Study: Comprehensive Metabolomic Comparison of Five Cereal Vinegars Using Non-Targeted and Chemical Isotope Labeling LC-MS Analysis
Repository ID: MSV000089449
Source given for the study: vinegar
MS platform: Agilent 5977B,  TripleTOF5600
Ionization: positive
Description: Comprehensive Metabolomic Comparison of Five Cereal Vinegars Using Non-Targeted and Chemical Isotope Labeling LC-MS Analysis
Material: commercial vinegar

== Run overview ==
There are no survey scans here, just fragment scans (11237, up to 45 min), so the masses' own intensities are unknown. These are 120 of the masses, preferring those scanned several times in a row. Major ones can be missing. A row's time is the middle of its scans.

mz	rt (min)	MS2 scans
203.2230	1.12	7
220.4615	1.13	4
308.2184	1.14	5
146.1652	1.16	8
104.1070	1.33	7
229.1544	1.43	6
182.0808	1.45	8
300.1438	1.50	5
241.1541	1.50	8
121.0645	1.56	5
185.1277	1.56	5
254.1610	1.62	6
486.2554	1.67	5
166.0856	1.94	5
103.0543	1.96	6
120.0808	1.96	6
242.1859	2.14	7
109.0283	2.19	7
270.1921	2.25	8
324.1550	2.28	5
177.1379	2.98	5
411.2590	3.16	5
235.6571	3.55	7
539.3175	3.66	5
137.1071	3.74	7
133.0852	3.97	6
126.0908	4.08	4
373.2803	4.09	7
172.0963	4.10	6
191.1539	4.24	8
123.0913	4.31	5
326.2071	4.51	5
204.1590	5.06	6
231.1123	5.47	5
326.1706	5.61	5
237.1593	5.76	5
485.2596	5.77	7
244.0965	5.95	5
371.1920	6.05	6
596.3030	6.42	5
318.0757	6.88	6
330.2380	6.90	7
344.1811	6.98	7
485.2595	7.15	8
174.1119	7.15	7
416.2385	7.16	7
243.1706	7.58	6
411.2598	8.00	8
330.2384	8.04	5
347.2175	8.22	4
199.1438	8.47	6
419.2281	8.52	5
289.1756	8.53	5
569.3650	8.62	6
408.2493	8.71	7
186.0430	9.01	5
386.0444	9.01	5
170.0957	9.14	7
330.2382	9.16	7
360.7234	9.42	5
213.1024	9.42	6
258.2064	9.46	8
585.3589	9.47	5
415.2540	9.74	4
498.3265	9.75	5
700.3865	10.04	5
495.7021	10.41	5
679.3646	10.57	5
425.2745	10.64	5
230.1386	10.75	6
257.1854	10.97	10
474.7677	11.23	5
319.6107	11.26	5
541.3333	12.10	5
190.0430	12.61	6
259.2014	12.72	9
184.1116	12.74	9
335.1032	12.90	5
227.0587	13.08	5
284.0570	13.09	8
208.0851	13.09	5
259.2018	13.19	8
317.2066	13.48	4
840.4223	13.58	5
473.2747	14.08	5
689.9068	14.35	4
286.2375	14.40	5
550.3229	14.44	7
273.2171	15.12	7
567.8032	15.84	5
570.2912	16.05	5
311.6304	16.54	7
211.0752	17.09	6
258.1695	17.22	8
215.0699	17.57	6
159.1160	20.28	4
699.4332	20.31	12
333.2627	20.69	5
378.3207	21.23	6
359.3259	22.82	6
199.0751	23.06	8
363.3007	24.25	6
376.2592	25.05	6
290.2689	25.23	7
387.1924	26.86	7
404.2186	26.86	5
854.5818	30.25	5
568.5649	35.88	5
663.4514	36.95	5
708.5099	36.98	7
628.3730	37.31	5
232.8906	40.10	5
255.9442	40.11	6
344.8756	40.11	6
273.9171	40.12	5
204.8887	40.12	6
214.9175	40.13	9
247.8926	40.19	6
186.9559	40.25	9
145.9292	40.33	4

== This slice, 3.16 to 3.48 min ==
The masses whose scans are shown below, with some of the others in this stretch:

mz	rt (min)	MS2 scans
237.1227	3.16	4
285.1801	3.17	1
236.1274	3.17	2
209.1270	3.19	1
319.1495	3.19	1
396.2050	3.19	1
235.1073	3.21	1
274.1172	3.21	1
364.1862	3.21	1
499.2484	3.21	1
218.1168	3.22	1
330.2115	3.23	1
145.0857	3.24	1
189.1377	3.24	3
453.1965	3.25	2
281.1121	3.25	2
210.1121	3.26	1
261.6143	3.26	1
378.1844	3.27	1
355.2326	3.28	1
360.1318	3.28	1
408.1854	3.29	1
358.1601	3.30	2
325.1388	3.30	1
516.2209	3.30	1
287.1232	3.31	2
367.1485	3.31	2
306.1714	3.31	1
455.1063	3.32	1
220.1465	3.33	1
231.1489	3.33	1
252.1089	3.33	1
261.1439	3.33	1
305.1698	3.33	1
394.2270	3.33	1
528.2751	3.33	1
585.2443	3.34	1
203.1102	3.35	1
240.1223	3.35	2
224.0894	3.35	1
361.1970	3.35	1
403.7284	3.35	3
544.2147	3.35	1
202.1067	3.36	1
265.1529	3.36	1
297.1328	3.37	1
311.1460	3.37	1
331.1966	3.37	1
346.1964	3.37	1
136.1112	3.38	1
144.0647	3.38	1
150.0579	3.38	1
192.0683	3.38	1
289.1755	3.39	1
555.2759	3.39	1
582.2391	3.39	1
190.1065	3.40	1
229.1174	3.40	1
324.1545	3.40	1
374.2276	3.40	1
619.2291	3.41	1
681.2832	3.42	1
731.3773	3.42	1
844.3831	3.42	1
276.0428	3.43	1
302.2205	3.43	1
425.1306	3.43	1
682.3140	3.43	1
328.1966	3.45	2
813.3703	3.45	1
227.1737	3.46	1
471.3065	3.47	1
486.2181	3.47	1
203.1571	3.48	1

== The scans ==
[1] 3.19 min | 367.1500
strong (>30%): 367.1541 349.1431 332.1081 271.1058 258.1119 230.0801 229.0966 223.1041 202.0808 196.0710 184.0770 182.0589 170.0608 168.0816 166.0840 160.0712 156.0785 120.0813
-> Possibly a dimer of the ion at 184.0770. Small ions: 120.0813 C8H10N+.

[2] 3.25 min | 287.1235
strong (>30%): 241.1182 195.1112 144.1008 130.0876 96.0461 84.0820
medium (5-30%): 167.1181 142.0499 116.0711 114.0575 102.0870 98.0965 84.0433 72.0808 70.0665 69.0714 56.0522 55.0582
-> The ion is C12H19N2O6+.

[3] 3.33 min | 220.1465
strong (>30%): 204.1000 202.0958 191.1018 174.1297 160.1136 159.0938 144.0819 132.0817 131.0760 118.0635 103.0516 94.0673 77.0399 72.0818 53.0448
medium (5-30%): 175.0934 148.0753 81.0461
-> Small ions: 144.0819 C10H10N+, 72.0818 C4H10N+.

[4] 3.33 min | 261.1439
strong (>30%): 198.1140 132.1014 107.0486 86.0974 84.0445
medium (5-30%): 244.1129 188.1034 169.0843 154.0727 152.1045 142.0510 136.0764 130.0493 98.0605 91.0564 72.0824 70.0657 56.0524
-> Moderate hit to gamma-Glutamylleucine, CC(C)CC(NC(=O)CCC(N)C(=O)O)C(=O)O; C11H20N2O5 as [M+H]+. The formula is firmer than the structure.
Peaks:
  84.0445 C4H6NO+ loss of C7H15NO4
  86.0974 C5H12N+ loss of C6H9NO5
  130.0493 C5H8NO3+ loss of C6H13NO2
  132.1014 C6H14NO2+ loss of C5H7NO3
  142.0510 C6H8NO3+ loss of C5H13NO2
  198.1140 C10H16NO3+ loss of CH5NO2

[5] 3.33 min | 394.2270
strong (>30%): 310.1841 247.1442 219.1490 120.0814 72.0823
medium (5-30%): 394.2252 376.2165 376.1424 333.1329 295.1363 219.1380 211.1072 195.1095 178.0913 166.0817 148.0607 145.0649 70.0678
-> Mass differences fit H2O to 376.2165. Small ions: 120.0814 C8H10N+.

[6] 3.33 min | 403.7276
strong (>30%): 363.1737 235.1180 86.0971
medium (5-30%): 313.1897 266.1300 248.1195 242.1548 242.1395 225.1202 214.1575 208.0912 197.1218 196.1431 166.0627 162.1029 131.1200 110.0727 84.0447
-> Small ions: 86.0971 C5H12N+, 84.0447 C4H6NO+.

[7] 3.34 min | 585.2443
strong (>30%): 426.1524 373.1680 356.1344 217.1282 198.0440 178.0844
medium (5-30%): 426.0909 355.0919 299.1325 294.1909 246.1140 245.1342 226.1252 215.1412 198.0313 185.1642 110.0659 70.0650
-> Tentative composition C26H33N8O8+. This ion alone may not settle the call.
Peaks:
  70.0650 C4H8N+
  185.1642 C10H21N2O+
  198.0440 C11H6N2O2+•
  215.1412 C13H17N3+•
  245.1342 C19H17+
  246.1140 C14H16NO3+
  299.1325 C7H19N6O7+
  426.0909 C18H14N6O7+•
  426.1524 C19H20N7O5+ loss of C7H13NO3

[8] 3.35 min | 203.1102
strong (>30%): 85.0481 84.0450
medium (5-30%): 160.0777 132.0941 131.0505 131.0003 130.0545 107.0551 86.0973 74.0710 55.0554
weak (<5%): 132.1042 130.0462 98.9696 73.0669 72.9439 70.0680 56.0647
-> C9H16NO4+; most likely C9H15NO4 as [M+H]+. No structure assigned. The selected precursor is its M+1 isotope peak.

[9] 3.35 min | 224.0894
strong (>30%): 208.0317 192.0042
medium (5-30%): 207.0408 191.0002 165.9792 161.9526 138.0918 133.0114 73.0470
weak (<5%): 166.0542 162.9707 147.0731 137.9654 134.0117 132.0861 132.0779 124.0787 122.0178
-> The ion is C9H15NNaO4+. This ion alone may not settle the call. Some main peaks are unassigned, so the spectrum may be mixed.

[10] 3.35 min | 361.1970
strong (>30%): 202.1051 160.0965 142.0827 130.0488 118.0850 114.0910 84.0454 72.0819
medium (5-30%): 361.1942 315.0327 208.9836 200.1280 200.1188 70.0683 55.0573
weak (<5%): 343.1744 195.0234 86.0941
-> Small ions: 84.0454 C4H6NO+, 72.0819 C4H10N+.

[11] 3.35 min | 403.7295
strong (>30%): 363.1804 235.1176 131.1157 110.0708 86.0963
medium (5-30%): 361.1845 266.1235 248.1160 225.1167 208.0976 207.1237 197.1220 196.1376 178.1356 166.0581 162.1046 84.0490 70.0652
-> Small ions: 110.0708 C5H8N3+, 86.0963 C5H12N+, 70.0652 C4H8N+.

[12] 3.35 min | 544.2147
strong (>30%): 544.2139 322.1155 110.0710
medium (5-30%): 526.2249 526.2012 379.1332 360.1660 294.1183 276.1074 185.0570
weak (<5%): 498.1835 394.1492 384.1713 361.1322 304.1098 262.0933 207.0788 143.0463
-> C24H30N7O8+; most likely C24H29N7O8 as [M+H]+. No structure assigned.
Peaks:
  110.0710 C5H8N3+
  143.0463 C5H7N2O3+
  304.1098 C18H14N3O2+
  322.1155 C13H16N5O5+
  379.1332 C22H15N6O+
  544.2139 C24H30N7O8+ precursor

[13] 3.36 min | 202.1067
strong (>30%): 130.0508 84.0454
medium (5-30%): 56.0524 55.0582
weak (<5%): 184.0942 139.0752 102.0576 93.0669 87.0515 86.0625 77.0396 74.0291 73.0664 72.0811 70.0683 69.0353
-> C9H16NO4+; most likely C9H15NO4 as [M+H]+. No structure assigned.
Peaks:
  84.0454 C4H6NO+ loss of C5H10O3
  130.0508 C5H8NO3+ loss of C4H8O

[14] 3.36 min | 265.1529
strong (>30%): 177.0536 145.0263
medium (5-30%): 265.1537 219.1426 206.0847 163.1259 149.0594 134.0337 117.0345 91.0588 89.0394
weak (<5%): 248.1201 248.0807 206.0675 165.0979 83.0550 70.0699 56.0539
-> The ion is C14H21N2O3+. This scan alone may not settle the call.

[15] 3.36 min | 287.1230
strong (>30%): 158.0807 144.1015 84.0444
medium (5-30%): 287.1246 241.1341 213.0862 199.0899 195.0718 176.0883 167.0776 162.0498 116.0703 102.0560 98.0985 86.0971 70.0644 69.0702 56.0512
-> Tentative composition C12H19N2O6+. This scan alone may not settle the call.
Peaks:
  69.0702 C5H9+
  70.0644 C4H8N+
  84.0444 C4H6NO+
  86.0971 C5H12N+
  102.0560 C4H8NO2+ loss of C8H11NO4
  116.0703 C5H10NO2+ loss of C7H9NO4
  144.1015 C7H14NO2+ loss of C5H5NO4
  158.0807 C7H12NO3+ loss of C5H7NO3
  213.0862 C9H13N2O4+ loss of C3H6O2
  287.1246 C12H19N2O6+ precursor

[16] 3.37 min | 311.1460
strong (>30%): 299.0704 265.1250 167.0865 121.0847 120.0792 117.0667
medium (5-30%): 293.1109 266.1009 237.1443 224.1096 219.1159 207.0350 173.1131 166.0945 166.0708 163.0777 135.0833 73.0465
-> Not annotated.

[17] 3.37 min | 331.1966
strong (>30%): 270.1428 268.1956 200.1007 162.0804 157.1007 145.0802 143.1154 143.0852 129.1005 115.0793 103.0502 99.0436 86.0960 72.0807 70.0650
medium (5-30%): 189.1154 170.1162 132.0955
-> Tentative composition C14H27N4O5+. This spectrum alone may not be enough to confirm it.
Peaks:
  70.0650 C4H8N+
  72.0807 C4H10N+
  86.0960 C5H12N+
  99.0436 C5H7O2+
  103.0502 C3H7N2O2+
  143.0852 C11H11+
  157.1007 C12H13+
  189.1154 C12H15NO+•

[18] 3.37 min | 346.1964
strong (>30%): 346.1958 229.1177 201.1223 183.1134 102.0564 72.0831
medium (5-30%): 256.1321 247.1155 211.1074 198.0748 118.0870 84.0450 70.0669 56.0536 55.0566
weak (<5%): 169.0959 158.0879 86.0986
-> C15H28N3O6+; most likely C15H27N3O6 as [M+H]+. No structure assigned.
Peaks:
  84.0450 C4H6NO+
  118.0870 C5H12NO2+
  183.1134 C9H15N2O2+ loss of C6H13NO4
  201.1223 C9H17N2O3+ loss of C6H11NO3
  211.1074 C10H15N2O3+ loss of C5H13NO3
  229.1177 C10H17N2O4+ loss of C5H11NO2
  256.1321 C13H20O5+•
  346.1958 C15H28N3O6+ precursor
Candidates for C15H27N3O6 [M+H]+, with the chance of each:
  0.28 Val-Glu-Val, CC(C)C(N)C(=O)NC(CCC(=O)O)C(=O)NC(C(=O)O)C(C)C
  0.10 Glu-Val-Val, CC(C)C(NC(=O)C(NC(=O)C(N)CCC(=O)O)C(C)C)C(=O)O
  0.62 other

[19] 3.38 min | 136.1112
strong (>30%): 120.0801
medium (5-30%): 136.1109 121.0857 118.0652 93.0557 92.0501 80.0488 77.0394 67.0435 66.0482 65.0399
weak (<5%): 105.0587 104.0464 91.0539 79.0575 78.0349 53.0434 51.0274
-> Tentative composition C9H14N+. This spectrum alone may not be enough to confirm it.
Peaks:
  77.0394 C6H5+ loss of C3H9N
  80.0488 C5H6N+ loss of C4H8
  91.0539 C7H7+ loss of C2H7N
  92.0501 C6H6N+ loss of C3H8
  120.0801 C8H10N+ loss of CH4
  136.1109 C9H14N+ precursor

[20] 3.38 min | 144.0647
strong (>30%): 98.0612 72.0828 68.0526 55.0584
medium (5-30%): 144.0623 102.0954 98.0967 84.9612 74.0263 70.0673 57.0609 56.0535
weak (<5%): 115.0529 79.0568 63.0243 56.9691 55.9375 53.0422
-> The ion is C6H10NO3+. Possibly formed in the source. Some main peaks are unassigned, so the spectrum may be mixed.

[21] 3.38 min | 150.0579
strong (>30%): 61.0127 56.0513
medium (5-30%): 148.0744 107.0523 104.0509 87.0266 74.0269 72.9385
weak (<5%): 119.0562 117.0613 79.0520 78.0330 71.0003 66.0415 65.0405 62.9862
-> Tentative composition C5H12NO2S+. This scan alone may not settle the call. Some main peaks are unassigned, so the spectrum may be mixed.

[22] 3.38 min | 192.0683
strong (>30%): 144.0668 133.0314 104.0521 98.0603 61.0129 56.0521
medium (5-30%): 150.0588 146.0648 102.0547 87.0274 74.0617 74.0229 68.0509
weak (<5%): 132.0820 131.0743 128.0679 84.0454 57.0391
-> The ion is C7H14NO3S+.
Peaks:
  74.0229 C2H4NO2+ loss of C5H10OS
  84.0454 C4H6NO+ loss of C3H8O2S
  87.0274 C4H7S+ loss of C3H7NO3
  98.0603 C5H8NO+ loss of C2H6O2S
  102.0547 C4H8NO2+ loss of C3H6OS
  104.0521 C4H10NS+ loss of C3H4O3
  133.0314 C5H9O2S+ loss of C2H5NO
  144.0668 C6H10NO3+ loss of CH4S
  146.0648 C6H12NOS+ loss of CH2O2
  150.0588 C5H12NO2S+ loss of C2H2O

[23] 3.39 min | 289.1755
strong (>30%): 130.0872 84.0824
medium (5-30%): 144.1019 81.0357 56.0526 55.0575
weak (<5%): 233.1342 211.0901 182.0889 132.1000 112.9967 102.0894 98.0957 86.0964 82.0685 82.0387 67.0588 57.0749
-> Tentative composition C13H25N2O5+. This spectrum alone may not be enough to confirm it.
Peaks:
  130.0872 C6H12NO2+ loss of C7H13NO3
  144.1019 C7H14NO2+ loss of C6H11NO3

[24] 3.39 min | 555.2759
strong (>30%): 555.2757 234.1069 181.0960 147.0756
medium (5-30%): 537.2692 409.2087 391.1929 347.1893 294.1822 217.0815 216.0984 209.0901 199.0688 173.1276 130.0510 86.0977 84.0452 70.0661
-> C24H39N6O9+; most likely C24H38N6O9 as [M+H]+. No structure assigned.
Peaks:
  70.0661 C4H8N+
  84.0452 C4H6NO+
  130.0510 C5H8NO3+
  216.0984 C8H14N3O4+
  217.0815 C8H13N2O5+
  294.1822 C15H24N3O3+
  391.1929 C14H27N6O7+ loss of C10H12O2
  409.2087 C19H29N4O6+ loss of C5H10N2O3
  537.2692 C24H37N6O8+ loss of H2O
  555.2757 C24H39N6O9+ precursor

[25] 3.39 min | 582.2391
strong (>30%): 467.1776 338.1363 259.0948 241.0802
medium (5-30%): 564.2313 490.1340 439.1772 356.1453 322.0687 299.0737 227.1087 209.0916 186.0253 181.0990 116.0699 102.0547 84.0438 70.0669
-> Small ions: 116.0699 C5H10NO2+, 102.0547 C4H8NO2+.

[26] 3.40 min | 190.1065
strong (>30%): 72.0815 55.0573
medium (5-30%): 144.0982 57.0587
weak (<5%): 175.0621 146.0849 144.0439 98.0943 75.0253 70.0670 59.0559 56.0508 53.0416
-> Tentative composition C8H16NO4+. This spectrum alone may not be enough to confirm it.
Peaks:
  72.0815 C4H10N+ loss of C4H6O4

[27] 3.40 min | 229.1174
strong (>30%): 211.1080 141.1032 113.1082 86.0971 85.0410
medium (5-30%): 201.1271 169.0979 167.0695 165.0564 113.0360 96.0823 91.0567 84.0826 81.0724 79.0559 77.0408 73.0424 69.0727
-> Tentative composition C10H17N2O4+. This spectrum alone may not be enough to confirm it.
Peaks:
  86.0971 C5H12N+ loss of C5H5NO4
  113.1082 C6H13N2+ loss of C4H4O4
  141.1032 C7H13N2O+ loss of C3H4O3
  167.0695 C9H11O3+ loss of CH6N2O
  169.0979 C8H13N2O2+ loss of C2H4O2
  211.1080 C10H15N2O3+ loss of H2O
Candidates for C10H16N2O4 [M+H]+, with the chance of each:
  0.05 2-(5-butan-2-yl-3,6-dioxopiperazin-2-yl)acetic acid, CCC(C)C1NC(=O)C(CC(=O)O)NC1=O (in silico)
  0.05 CC(C)CC1NC(=O)C(CC(=O)O)NC1=O
  0.90 other

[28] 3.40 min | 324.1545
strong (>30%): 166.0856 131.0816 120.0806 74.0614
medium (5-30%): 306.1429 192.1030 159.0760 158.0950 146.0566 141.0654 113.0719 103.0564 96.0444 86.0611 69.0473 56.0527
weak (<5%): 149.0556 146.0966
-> Likely Gly-Thr-Phe, CC(O)C(NC(=O)CN)C(=O)NC(Cc1ccccc1)C(=O)O or a close isomer (C15H21N3O5, [M+H]+). Class: Carboxylic acids and derivatives.
Peaks:
  86.0611 C4H8NO+
  96.0444 C5H6NO+
  113.0719 C5H9N2O+
  120.0806 C8H10N+
  131.0816 C5H11N2O2+ loss of C10H11NO3
  141.0654 C6H9N2O2+ loss of C9H13NO3
  146.0566 C4H8N3O3+ loss of C11H14O2
  146.0966 C10H12N+ loss of C5H10N2O5
  149.0556 C4H9N2O4+ loss of C11H13NO
  159.0760 C6H11N2O3+ loss of C9H11NO2
  166.0856 C9H12NO2+ loss of C6H10N2O3
  192.1030 C11H14NO2+ loss of C4H8N2O3

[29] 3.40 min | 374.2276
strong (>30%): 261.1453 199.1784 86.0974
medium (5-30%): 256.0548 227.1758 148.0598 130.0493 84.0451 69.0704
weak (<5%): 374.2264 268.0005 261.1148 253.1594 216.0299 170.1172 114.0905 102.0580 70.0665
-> [M+H]+ of C17H31N3O6; a weak lead is Ile-Ile-Glu, CCC(C)C(N)C(=O)NC(C(=O)NC(CCC(=O)O)C(=O)O)C(C)CC or something close to it.
Peaks:
  69.0704 C5H9+
  84.0451 C4H6NO+
  86.0974 C5H12N+
  130.0493 C5H8NO3+
  148.0598 C5H10NO4+
  227.1758 C12H23N2O2+ loss of C5H9NO4
  261.1453 C11H21N2O5+ loss of C6H11NO
  374.2264 C17H32N3O6+ precursor
Candidates for C17H31N3O6 [M+H]+, with the chance of each:
  0.08 Ile-Ile-Glu, CCC(C)C(N)C(=O)NC(C(=O)NC(CCC(=O)O)C(=O)O)C(C)CC
  0.08 Leu-Leu-Glu, CC(C)CC(N)C(=O)NC(CC(C)C)C(=O)NC(CCC(=O)O)C(=O)O
  0.07 Ile-Leu-Glu, CCC(C)C(N)C(=O)NC(CC(C)C)C(=O)NC(CCC(=O)O)C(=O)O
  0.05 Leu-Ile-Glu, CCC(C)C(NC(=O)C(N)CC(C)C)C(=O)NC(CCC(=O)O)C(=O)O
  0.72 other

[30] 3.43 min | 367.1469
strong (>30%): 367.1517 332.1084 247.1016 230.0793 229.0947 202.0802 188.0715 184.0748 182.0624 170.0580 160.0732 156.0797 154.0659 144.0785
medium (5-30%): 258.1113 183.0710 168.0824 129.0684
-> Possibly a dimer of the ion at 184.0748.

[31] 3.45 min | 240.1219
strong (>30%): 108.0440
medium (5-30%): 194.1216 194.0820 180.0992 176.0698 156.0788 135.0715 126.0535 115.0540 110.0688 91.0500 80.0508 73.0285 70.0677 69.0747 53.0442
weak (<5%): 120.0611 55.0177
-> Mass differences fit C2H6O to 194.0820. Small ions: 73.0285 C3H5O2+. Formula candidates: C12H18NO4+, score 0.47.

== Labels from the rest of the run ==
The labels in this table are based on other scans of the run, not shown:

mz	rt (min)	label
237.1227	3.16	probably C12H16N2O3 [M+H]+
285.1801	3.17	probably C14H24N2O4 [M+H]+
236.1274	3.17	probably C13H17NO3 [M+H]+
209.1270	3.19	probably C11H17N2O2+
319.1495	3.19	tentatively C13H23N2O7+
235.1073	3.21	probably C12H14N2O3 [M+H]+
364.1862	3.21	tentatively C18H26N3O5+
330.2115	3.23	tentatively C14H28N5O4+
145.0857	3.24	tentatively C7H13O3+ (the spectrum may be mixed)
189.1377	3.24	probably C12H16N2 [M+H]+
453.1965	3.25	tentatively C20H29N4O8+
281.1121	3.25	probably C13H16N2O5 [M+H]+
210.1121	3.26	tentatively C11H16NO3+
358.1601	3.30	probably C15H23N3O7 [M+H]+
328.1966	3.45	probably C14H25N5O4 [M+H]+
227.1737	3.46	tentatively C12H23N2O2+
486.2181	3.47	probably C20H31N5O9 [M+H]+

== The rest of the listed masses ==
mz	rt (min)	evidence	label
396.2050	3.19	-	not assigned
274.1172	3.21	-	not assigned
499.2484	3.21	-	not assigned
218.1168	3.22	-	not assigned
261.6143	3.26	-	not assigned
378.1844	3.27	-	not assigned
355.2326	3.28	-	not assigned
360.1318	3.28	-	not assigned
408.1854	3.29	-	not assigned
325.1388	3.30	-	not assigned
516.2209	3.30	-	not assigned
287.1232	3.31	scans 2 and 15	probably C12H19N2O6+
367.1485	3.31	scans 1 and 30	not assigned
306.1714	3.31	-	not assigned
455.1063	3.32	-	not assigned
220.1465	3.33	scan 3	not assigned
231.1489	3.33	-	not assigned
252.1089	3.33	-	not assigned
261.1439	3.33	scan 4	tentatively gamma-Glutamylleucine or an isomer, C11H20N2O5 [M+H]+
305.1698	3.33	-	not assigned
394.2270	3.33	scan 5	not assigned
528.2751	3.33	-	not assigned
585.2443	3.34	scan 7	tentatively C26H33N8O8+
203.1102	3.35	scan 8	perhaps an isotope peak of C9H16NO4+
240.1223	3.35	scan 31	not assigned
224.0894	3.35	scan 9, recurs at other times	probably C9H15NNaO4+ (the spectrum may be mixed) (perhaps background, or a peak's tail)
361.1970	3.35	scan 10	not assigned
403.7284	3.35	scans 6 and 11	not assigned
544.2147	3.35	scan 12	probably C24H29N7O8 [M+H]+
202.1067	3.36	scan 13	probably C9H15NO4 [M+H]+
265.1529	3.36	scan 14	probably C14H21N2O3+
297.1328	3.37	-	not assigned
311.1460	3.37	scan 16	not assigned
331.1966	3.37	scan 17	tentatively C14H27N4O5+
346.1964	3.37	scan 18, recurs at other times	probably C15H27N3O6 [M+H]+ (perhaps background, or a peak's tail)
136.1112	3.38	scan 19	tentatively C9H14N+
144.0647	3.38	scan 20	probably C6H10NO3+ (the spectrum may be mixed)
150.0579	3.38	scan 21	tentatively C5H12NO2S+ (the spectrum may be mixed)
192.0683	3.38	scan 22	C7H14NO3S+
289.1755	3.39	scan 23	tentatively C13H25N2O5+
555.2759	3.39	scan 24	probably C24H38N6O9 [M+H]+
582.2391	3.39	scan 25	not assigned
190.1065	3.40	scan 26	tentatively C8H16NO4+
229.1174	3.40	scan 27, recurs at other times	tentatively C10H17N2O4+ (perhaps background, or a peak's tail)
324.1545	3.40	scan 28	likely Gly-Thr-Phe or an isomer, C15H21N3O5 [M+H]+
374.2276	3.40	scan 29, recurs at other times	tentatively Ile-Ile-Glu or an isomer, C17H31N3O6 [M+H]+ (perhaps background, or a peak's tail)
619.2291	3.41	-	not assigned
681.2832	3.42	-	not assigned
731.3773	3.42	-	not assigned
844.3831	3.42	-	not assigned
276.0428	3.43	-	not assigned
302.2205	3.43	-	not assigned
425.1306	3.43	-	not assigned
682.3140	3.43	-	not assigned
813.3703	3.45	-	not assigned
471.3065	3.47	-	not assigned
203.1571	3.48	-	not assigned